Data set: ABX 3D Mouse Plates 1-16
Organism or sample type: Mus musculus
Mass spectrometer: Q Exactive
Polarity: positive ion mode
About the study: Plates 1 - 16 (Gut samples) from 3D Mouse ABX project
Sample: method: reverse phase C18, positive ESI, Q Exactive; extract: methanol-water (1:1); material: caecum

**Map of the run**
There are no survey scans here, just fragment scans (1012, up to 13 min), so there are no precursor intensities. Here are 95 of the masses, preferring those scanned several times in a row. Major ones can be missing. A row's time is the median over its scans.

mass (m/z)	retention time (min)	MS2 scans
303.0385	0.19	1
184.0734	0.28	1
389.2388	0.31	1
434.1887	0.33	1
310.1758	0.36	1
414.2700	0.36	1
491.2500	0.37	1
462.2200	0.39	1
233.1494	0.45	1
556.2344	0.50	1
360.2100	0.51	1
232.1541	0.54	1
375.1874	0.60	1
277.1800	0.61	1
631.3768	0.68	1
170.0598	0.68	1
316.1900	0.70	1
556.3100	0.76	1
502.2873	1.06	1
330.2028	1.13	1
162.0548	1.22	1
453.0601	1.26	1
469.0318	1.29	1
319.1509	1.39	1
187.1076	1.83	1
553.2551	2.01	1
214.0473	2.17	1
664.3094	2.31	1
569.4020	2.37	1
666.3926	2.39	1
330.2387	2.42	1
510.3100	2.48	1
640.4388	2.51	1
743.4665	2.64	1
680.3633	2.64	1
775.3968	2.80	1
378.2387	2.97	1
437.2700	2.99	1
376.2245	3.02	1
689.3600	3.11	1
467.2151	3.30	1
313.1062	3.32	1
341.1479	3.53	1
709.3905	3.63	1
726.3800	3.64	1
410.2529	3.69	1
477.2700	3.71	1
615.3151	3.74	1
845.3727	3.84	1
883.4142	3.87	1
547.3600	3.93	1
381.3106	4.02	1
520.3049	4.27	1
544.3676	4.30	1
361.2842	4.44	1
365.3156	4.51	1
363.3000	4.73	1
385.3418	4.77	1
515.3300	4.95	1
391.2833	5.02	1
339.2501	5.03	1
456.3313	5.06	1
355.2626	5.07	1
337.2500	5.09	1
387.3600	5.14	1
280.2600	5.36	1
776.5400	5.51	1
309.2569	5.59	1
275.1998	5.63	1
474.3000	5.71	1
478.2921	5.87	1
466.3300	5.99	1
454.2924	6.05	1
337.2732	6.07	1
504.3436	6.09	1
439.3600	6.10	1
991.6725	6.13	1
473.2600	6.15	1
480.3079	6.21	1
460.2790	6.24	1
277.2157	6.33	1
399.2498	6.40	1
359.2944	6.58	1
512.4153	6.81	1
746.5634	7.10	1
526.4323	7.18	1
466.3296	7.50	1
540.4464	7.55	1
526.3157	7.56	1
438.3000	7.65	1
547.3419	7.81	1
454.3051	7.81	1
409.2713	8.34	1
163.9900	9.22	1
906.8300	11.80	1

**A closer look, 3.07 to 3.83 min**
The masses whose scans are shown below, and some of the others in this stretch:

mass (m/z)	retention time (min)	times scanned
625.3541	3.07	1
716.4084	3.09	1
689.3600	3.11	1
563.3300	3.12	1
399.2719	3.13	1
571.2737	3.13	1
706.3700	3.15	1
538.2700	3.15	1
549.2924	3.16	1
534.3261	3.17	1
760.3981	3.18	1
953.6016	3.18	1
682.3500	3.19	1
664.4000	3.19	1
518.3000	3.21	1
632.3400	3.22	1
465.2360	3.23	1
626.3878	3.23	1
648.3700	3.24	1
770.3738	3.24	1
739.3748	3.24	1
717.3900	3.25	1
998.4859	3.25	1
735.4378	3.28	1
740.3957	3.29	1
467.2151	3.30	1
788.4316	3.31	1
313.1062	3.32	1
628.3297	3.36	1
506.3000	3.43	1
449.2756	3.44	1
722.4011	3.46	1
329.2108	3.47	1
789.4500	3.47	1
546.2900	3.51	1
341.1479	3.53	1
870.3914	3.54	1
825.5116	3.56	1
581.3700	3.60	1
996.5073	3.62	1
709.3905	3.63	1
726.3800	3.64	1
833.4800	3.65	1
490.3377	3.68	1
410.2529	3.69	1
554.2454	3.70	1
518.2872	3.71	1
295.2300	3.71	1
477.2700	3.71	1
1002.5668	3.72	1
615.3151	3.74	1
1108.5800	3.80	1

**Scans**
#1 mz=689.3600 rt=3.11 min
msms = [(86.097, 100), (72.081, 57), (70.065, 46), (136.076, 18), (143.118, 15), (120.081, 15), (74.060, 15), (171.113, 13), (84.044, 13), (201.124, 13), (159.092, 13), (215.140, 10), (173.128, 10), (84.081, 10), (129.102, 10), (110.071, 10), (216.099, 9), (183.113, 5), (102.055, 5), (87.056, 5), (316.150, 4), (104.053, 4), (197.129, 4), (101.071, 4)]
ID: Low-mass fragments fit 173.128 C8H17N2O2+, 171.113 C8H15N2O2+, 159.092 C10H11N2+, 143.118 C7H15N2O+, 136.076 C8H10NO+, 120.081 C8H10N+, 110.071 C5H8N3+, 86.097 C5H12N+, 84.081 C5H10N+, 84.044 C4H6NO+, 74.060 C3H8NO+, 72.081 C4H10N+, 70.065 C4H8N+.

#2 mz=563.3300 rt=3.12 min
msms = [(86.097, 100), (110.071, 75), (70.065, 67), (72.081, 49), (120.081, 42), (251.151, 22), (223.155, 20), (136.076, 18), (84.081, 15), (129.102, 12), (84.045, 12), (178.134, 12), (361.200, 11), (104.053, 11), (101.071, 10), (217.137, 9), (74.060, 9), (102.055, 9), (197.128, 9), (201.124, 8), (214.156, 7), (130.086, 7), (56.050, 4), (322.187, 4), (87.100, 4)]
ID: Ion formula probably C26H43N8O6+. Another ion of the same compound would help confirm this. Estimated probability 0.67.
Fragment ions:
- 322.187 C15H24N5O3+
- 251.151 C12H19N4O2+
- 223.155 C11H19N4O+
- 214.156 C10H20N3O2+
- 201.124 C9H17N2O3+
- 197.128 C10H17N2O2+
- 178.134 C10H16N3+
- 136.076 C8H10NO+
- 130.086 C6H12NO2+
- 120.081 C8H10N+
- 110.071 C5H8N3+
- 102.055 C4H8NO2+
- 101.071 C4H9N2O+
- 86.097 C5H12N+
- 84.081 C5H10N+
- 84.045 C4H6NO+
- 74.060 C3H8NO+
- 72.081 C4H10N+
- 70.065 C4H8N+
- 56.050 C3H6N+

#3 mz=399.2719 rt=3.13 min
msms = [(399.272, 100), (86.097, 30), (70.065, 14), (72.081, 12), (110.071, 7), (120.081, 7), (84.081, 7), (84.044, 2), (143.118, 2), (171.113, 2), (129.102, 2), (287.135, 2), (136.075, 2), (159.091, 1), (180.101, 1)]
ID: Low-mass fragments fit 143.118 C7H15N2O+, 120.081 C8H10N+, 110.071 C5H8N3+, 86.097 C5H12N+, 84.081 C5H10N+, 84.044 C4H6NO+, 72.081 C4H10N+, 70.065 C4H8N+.

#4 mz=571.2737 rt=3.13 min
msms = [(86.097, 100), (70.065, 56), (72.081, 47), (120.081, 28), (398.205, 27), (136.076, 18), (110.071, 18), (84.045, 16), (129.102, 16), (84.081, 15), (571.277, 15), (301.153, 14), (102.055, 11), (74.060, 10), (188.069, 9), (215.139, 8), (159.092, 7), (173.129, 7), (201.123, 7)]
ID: Ion formula probably C27H40N4NaO8+. Another ion of the same compound would help confirm this. Estimated probability 0.67.
Fragment ions:
- 571.277 C27H40N4NaO8+ precursor
- 398.205 C20H29N3NaO4+ loss of C7H11NO4
- 301.153 C15H22N2NaO3+
- 215.139 C10H19N2O3+
- 201.123 C9H17N2O3+
- 188.069 C9H11NNaO2+
- 159.092 C10H11N2+
- 136.076 C8H10NO+
- 120.081 C8H10N+
- 110.071 C5H8N3+
- 102.055 C4H8NO2+
- 86.097 C5H12N+
- 84.081 C5H10N+
- 84.045 C4H6NO+
- 74.060 C3H8NO+
- 72.081 C4H10N+
- 70.065 C4H8N+

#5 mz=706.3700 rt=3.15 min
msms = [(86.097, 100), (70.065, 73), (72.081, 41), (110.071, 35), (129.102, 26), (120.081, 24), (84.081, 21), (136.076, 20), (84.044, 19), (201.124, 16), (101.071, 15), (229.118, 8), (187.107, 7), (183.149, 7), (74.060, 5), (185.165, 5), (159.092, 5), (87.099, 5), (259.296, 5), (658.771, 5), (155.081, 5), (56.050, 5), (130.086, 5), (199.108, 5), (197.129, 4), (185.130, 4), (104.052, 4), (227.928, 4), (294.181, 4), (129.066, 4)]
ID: Low-mass fragments fit 136.076 C8H10NO+, 120.081 C8H10N+, 110.071 C5H8N3+, 101.071 C4H9N2O+, 86.097 C5H12N+, 84.081 C5H10N+, 84.044 C4H6NO+, 74.060 C3H8NO+, 72.081 C4H10N+, 70.065 C4H8N+.

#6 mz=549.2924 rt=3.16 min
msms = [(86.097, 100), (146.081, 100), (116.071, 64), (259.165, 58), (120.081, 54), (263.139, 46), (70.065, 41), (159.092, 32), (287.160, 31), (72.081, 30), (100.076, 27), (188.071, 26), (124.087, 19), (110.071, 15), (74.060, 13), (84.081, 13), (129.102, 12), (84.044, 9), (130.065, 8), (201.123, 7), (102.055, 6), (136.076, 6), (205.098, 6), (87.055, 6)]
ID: Ion C27H41N4O8+, likely [M+H]+ of C27H40N4O8; structure open. Estimated probability 0.70.
Fragment ions:
- 287.160 C13H23N2O5+
- 263.139 C14H19N2O3+
- 259.165 C12H23N2O4+
- 205.098 C11H13N2O2+
- 201.123 C9H17N2O3+
- 188.071 C11H10NO2+
- 159.092 C10H11N2+
- 146.081 C6H12NO3+
- 136.076 C8H10NO+
- 130.065 C9H8N+
- 124.087 C6H10N3+
- 120.081 C8H10N+
- 116.071 C5H10NO2+
- 110.071 C5H8N3+
- 102.055 C4H8NO2+
- 100.076 C5H10NO+
- 87.055 C3H7N2O+
- 86.097 C5H12N+
- 84.081 C5H10N+
- 84.044 C4H6NO+
- 74.060 C3H8NO+
- 72.081 C4H10N+
- 70.065 C4H8N+

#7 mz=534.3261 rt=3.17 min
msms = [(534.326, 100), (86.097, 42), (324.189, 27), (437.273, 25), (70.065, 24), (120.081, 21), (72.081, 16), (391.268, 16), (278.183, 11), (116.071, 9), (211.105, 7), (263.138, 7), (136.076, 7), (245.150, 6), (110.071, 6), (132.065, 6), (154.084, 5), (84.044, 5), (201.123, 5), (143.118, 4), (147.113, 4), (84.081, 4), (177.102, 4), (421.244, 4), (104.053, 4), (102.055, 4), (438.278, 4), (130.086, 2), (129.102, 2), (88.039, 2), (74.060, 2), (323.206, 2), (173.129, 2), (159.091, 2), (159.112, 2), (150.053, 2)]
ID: Ion C25H45N5NaO6+, likely [M+Na]+ of C25H45N5O6; structure open. Another ion of the same compound would help confirm this. Estimated probability 0.74.
Fragment ions:
- 534.326 C25H45N5NaO6+ precursor
- 437.273 C20H38N4NaO5+ loss of C5H7NO
- 391.268 C19H36N4NaO3+ loss of C6H9NO3
- 324.189 C14H27N3NaO4+
- 323.206 C14H28N4NaO3+
- 263.138 C14H19N2O3+
- 245.150 C11H21N2O4+
- 211.105 C8H16N2NaO3+
- 201.123 C9H17N2O3+
- 177.102 C10H13N2O+
- 159.091 C10H11N2+
- 154.084 C6H13NNaO2+
- 150.053 C6H9NNaO2+
- 147.113 C6H15N2O2+
- 143.118 C7H15N2O+
- 136.076 C8H10NO+
- 132.065 C5H10NO3+
- 130.086 C6H12NO2+
- 120.081 C8H10N+
- 116.071 C5H10NO2+
- 110.071 C5H8N3+
- 102.055 C4H8NO2+
- 88.039 C3H6NO2+
- 86.097 C5H12N+
- 84.081 C5H10N+
- 84.044 C4H6NO+
- 74.060 C3H8NO+
- 72.081 C4H10N+
- 70.065 C4H8N+

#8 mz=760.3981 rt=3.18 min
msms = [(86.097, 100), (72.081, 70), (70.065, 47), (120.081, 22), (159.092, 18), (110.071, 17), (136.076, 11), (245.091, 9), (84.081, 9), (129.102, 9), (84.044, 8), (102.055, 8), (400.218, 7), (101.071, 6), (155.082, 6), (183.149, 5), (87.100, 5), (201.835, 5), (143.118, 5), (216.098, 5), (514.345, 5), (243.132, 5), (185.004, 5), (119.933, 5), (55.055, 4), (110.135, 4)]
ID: Ion C35H54N9O10+, likely [M+H]+ of C35H53N9O10; structure open. A better scan would help confirm this. Estimated probability 0.72.
Fragment ions:
- 245.091 C13H13N2O3+
- 216.098 C8H14N3O4+
- 185.004 C2H5N2O8+
- 183.149 C10H19N2O+
- 159.092 C10H11N2+
- 155.082 C7H11N2O2+
- 143.118 C7H15N2O+
- 136.076 C8H10NO+
- 120.081 C8H10N+
- 110.071 C5H8N3+
- 102.055 C4H8NO2+
- 101.071 C4H9N2O+
- 86.097 C5H12N+
- 84.081 C5H10N+
- 84.044 C4H6NO+
- 72.081 C4H10N+
- 70.065 C4H8N+
- 55.055 C4H7+

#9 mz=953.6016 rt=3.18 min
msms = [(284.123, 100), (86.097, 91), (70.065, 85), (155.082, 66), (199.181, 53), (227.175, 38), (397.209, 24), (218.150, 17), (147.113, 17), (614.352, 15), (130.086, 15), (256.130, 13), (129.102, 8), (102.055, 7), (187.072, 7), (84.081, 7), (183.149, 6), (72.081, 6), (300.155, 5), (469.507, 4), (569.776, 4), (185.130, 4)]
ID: Ion C45H81N10O12+, likely [M+H]+ of C45H80N10O12; structure open. Estimated probability 0.89.
Fragment ions:
- 300.155 C13H22N3O5+
- 284.123 C12H18N3O5+
- 227.175 C12H23N2O2+
- 218.150 C9H20N3O3+
- 199.181 C11H23N2O+
- 187.072 C7H11N2O4+
- 183.149 C10H19N2O+
- 155.082 C7H11N2O2+
- 147.113 C6H15N2O2+
- 130.086 C6H12NO2+
- 102.055 C4H8NO2+
- 86.097 C5H12N+
- 84.081 C5H10N+
- 72.081 C4H10N+
- 70.065 C4H8N+

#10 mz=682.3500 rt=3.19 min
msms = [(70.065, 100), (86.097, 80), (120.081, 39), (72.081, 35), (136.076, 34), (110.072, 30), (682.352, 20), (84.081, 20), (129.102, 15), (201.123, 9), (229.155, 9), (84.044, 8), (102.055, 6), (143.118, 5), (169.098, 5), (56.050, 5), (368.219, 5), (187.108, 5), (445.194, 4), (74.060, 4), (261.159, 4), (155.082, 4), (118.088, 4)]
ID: Ion C32H49N7NaO8+, likely [M+Na]+ of C32H49N7O8; structure open. Another ion of the same compound would help confirm this. Estimated probability 0.71.
Fragment ions:
- 682.352 C32H49N7NaO8+ precursor
- 261.159 C15H21N2O2+
- 229.155 C11H21N2O3+
- 201.123 C9H17N2O3+
- 187.108 C8H15N2O3+
- 155.082 C7H11N2O2+
- 143.118 C7H15N2O+
- 136.076 C8H10NO+
- 120.081 C8H10N+
- 110.072 C5H8N3+
- 102.055 C4H8NO2+
- 86.097 C5H12N+
- 84.081 C5H10N+
- 84.044 C4H6NO+
- 74.060 C3H8NO+
- 72.081 C4H10N+
- 70.065 C4H8N+
- 56.050 C3H6N+

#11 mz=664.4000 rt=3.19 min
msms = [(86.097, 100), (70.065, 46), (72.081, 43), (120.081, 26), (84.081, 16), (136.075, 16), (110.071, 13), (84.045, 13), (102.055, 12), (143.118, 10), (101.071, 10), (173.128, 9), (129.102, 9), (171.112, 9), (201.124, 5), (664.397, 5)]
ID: Low-mass fragments fit 173.128 C8H17N2O2+, 143.118 C7H15N2O+, 120.081 C8H10N+, 110.071 C5H8N3+, 102.055 C4H8NO2+, 101.071 C4H9N2O+, 86.097 C5H12N+, 84.081 C5H10N+, 84.045 C4H6NO+, 72.081 C4H10N+, 70.065 C4H8N+.

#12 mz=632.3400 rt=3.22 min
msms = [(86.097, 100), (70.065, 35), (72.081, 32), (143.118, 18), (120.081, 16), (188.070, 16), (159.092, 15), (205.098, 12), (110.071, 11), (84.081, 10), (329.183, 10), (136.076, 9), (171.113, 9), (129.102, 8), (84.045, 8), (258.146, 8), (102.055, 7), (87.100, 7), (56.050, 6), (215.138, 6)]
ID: Ion formula probably C30H46N7O8+. Estimated probability 0.59.
Fragment ions:
- 215.138 C10H19N2O3+
- 205.098 C11H13N2O2+
- 188.070 C11H10NO2+
- 171.113 C8H15N2O2+
- 159.092 C10H11N2+
- 143.118 C7H15N2O+
- 136.076 C8H10NO+
- 120.081 C8H10N+
- 110.071 C5H8N3+
- 102.055 C4H8NO2+
- 86.097 C5H12N+
- 84.081 C5H10N+
- 84.045 C4H6NO+
- 72.081 C4H10N+
- 70.065 C4H8N+
- 56.050 C3H6N+

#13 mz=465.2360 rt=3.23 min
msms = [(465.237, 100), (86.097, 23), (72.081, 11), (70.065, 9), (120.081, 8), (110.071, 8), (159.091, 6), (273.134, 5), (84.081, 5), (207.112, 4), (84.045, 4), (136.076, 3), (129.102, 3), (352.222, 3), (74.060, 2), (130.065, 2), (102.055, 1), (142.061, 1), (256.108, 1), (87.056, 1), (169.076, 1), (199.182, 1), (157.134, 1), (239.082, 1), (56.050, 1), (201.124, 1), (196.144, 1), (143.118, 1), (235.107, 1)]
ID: Ion formula probably C22H33N4O7+. Another ion of the same compound would help confirm this. Estimated probability 0.54.
Fragment ions:
- 465.237 C22H33N4O7+ precursor
- 352.222 C18H30N3O4+ loss of C4H3NO3
- 256.108 C14H14N3O2+
- 239.082 C14H11N2O2+
- 235.107 C12H15N2O3+
- 207.112 C11H15N2O2+
- 201.124 C9H17N2O3+
- 196.144 C10H18N3O+
- 169.076 C11H9N2+
- 159.091 C10H11N2+
- 157.134 C8H17N2O+
- 143.118 C7H15N2O+
- 142.061 C5H8N3O2+
- 136.076 C8H10NO+
- 130.065 C9H8N+
- 120.081 C8H10N+
- 110.071 C5H8N3+
- 102.055 C4H8NO2+
- 87.056 C3H7N2O+
- 86.097 C5H12N+
- 84.081 C5H10N+
- 84.045 C4H6NO+
- 74.060 C3H8NO+
- 72.081 C4H10N+
- 70.065 C4H8N+
- 56.050 C3H6N+

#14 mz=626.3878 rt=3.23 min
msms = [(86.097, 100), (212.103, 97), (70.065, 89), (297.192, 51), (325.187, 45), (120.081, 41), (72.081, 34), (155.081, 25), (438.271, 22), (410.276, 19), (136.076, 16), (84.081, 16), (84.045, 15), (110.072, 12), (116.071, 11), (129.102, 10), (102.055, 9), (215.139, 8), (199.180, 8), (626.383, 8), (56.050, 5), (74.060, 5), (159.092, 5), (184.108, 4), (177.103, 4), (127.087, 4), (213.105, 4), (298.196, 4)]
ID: [M+H]+ of C29H51N7O8; a weak lead is CCC(C)C(NC(=O)CNC(=O)C(CC(C)C)NC(=O)C1CCCN1)C(=O)NC(C(=O)NCC(=O)NCC(=O)O)C(C)CC or something close to it. Estimated probability 0.51.
Fragment ions:
- 626.383 C29H52N7O8+ precursor
- 438.271 C21H36N5O5+ loss of C8H16N2O3
- 297.192 C14H25N4O3+
- 215.139 C10H19N2O3+
- 212.103 C9H14N3O3+
- 199.180 C11H23N2O+
- 184.108 C8H14N3O2+
- 177.103 C10H13N2O+
- 159.092 C10H11N2+
- 155.081 C7H11N2O2+
- 136.076 C8H10NO+
- 127.087 C6H11N2O+
- 120.081 C8H10N+
- 116.071 C5H10NO2+
- 110.072 C5H8N3+
- 102.055 C4H8NO2+
- 86.097 C5H12N+
- 84.081 C5H10N+
- 84.045 C4H6NO+
- 74.060 C3H8NO+
- 72.081 C4H10N+
- 70.065 C4H8N+
- 56.050 C3H6N+

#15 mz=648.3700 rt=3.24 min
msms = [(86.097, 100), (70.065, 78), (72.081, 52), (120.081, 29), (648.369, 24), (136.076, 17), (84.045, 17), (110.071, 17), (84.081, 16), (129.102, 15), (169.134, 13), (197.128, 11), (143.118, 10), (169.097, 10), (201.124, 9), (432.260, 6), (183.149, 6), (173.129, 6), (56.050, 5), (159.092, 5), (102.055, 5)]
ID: Appears at about the same time as scan 14, and the two masses fit one molecule, C29H51N7O8, as [M+H]+ there and [M+Na]+ here. That would make the ion C29H51N7NaO8+.
Fragment ions:
- 648.369 C29H51N7NaO8+ precursor
- 201.124 C9H17N2O3+
- 197.128 C10H17N2O2+
- 183.149 C10H19N2O+
- 173.129 C8H17N2O2+
- 169.134 C9H17N2O+
- 169.097 C8H13N2O2+
- 159.092 C10H11N2+
- 143.118 C7H15N2O+
- 136.076 C8H10NO+
- 120.081 C8H10N+
- 110.071 C5H8N3+
- 102.055 C4H8NO2+
- 86.097 C5H12N+
- 84.081 C5H10N+
- 84.045 C4H6NO+
- 72.081 C4H10N+
- 70.065 C4H8N+
- 56.050 C3H6N+

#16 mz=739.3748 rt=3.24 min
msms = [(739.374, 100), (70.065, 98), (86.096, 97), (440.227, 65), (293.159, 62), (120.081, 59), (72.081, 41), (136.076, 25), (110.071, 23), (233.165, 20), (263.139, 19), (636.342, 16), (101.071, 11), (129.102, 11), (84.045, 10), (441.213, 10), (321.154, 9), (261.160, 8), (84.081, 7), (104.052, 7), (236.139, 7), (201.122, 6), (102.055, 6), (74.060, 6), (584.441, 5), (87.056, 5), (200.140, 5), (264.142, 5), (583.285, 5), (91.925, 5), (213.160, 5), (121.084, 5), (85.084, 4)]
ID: Ion formula probably C34H52N8NaO9+. Another ion of the same compound would help confirm this. Estimated probability 0.73.
Fragment ions:
- 739.374 C34H52N8NaO9+ precursor
- 263.139 C14H19N2O3+
- 261.160 C15H21N2O2+
- 236.139 C12H18N3O2+
- 233.165 C14H21N2O+
- 213.160 C11H21N2O2+
- 200.140 C12H19NNa+
- 136.076 C8H10NO+
- 120.081 C8H10N+
- 110.071 C5H8N3+
- 102.055 C4H8NO2+
- 101.071 C4H9N2O+
- 87.056 C3H7N2O+
- 86.096 C5H12N+
- 84.081 C5H10N+
- 84.045 C4H6NO+
- 74.060 C3H8NO+
- 72.081 C4H10N+
- 70.065 C4H8N+

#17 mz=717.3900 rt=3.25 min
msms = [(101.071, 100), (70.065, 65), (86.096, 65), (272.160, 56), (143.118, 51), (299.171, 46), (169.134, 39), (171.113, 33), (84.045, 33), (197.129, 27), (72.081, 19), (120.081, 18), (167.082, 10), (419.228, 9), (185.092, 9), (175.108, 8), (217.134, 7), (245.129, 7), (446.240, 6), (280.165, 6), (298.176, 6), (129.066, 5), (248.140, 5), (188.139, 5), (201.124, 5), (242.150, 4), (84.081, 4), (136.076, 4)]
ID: Ion C34H53N8O9+, likely [M+H]+ of C34H52N8O9; structure open. Estimated probability 0.74.
Fragment ions:
- 298.176 C14H24N3O4+
- 280.165 C14H22N3O3+
- 272.160 C12H22N3O4+
- 248.140 C13H18N3O2+
- 245.129 C14H17N2O2+
- 242.150 C11H20N3O3+
- 217.134 C13H17N2O+
- 201.124 C9H17N2O3+
- 197.129 C10H17N2O2+
- 188.139 C8H18N3O2+
- 185.092 C8H13N2O3+
- 175.108 C7H15N2O3+
- 171.113 C8H15N2O2+
- 169.134 C9H17N2O+
- 167.082 C8H11N2O2+
- 143.118 C7H15N2O+
- 136.076 C8H10NO+
- 129.066 C5H9N2O2+
- 120.081 C8H10N+
- 101.071 C4H9N2O+
- 86.096 C5H12N+
- 84.081 C5H10N+
- 84.045 C4H6NO+
- 72.081 C4H10N+
- 70.065 C4H8N+

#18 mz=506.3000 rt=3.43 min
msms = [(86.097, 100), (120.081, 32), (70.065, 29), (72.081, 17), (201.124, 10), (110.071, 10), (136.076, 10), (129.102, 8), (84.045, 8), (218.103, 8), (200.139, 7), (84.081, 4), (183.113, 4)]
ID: Formula candidates: C30H40N3O4+ 0.23. Low-mass fragments fit 136.076 C8H10NO+, 120.081 C8H10N+, 110.071 C5H8N3+, 86.097 C5H12N+, 84.045 C4H6NO+, 72.081 C4H10N+, 70.065 C4H8N+.

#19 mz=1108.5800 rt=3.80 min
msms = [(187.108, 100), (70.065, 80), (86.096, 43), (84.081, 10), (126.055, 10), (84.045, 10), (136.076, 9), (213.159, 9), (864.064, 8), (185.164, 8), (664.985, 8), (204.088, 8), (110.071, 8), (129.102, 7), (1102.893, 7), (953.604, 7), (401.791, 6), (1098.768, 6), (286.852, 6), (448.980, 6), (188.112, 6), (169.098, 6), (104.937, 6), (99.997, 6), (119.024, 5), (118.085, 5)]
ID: Low-mass fragments fit 136.076 C8H10NO+, 126.055 C6H8NO2+, 110.071 C5H8N3+, 86.096 C5H12N+, 84.081 C5H10N+, 84.045 C4H6NO+, 70.065 C4H8N+.

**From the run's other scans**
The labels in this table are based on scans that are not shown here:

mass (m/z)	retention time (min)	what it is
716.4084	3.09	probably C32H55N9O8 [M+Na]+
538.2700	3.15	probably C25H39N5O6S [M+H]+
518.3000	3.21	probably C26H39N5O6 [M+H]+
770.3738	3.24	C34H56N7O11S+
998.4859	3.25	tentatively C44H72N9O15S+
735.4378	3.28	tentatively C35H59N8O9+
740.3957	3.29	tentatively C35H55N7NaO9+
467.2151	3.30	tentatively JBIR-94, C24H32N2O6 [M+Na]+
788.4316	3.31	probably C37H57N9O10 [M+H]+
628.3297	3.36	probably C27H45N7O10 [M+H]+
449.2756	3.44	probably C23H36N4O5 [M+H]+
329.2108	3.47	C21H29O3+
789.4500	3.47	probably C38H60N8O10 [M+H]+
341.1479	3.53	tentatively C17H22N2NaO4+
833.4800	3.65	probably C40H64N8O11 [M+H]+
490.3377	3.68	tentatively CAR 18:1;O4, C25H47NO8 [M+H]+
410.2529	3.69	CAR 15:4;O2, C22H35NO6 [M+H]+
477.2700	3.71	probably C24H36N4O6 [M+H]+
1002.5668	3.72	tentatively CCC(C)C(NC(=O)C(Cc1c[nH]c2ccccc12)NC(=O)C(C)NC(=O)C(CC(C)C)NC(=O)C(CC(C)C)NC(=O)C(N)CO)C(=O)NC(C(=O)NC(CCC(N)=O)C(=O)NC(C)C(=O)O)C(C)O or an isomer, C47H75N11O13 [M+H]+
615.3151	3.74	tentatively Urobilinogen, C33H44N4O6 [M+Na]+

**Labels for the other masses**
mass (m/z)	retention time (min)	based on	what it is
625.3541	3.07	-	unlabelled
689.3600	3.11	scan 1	unlabelled
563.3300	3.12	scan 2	tentatively C26H43N8O6+
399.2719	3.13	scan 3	unlabelled
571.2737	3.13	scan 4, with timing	probably [M+Na]+ of the molecule that gives 549.2924 (C27H40N4O8)
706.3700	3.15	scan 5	unlabelled
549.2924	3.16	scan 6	probably C27H40N4O8 [M+H]+
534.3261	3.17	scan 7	probably C25H45N5O6 [M+Na]+
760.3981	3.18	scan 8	probably C35H53N9O10 [M+H]+
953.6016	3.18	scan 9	probably C45H80N10O12 [M+H]+
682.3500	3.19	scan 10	probably C32H49N7O8 [M+Na]+
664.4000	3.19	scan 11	unlabelled
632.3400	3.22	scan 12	tentatively C30H46N7O8+
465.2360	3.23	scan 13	tentatively C22H33N4O7+
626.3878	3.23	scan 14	tentatively CCC(C)C(NC(=O)CNC(=O)C(CC(C)C)NC(=O)C1CCCN1)C(=O)NC(C(=O)NCC(=O)NCC(=O)O)C(C)CC or an isomer, C29H51N7O8 [M+H]+
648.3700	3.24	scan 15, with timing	probably [M+Na]+ of the molecule that gives 626.3878 (C29H51N7O8)
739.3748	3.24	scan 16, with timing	probably [M+Na]+ of the molecule that gives 717.3900 (C34H52N8O9)
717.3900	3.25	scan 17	probably C34H52N8O9 [M+H]+
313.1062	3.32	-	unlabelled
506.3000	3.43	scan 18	unlabelled
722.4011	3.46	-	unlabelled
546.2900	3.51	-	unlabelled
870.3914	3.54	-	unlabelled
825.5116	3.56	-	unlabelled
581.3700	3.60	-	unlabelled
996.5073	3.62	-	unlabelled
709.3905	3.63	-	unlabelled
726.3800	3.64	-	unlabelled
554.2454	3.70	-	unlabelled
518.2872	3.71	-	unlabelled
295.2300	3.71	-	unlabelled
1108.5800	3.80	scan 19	unlabelled

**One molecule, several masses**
- At 3.16 min, 2 masses probably come from one molecule, C27H40N4O8: 549.2924 [M+H]+ and 571.2737 [M+Na]+.
- At 3.23 min, 2 masses probably come from one molecule, tentatively CCC(C)C(NC(=O)CNC(=O)C(CC(C)C)NC(=O)C1CCCN1)C(=O)NC(C(=O)NCC(=O)NCC(=O)O)C(C)CC or an isomer (C29H51N7O8): 626.3878 [M+H]+ and 648.3700 [M+Na]+.
- At 3.25 min, 2 masses probably come from one molecule, C34H52N8O9: 717.3900 [M+H]+ and 739.3748 [M+Na]+.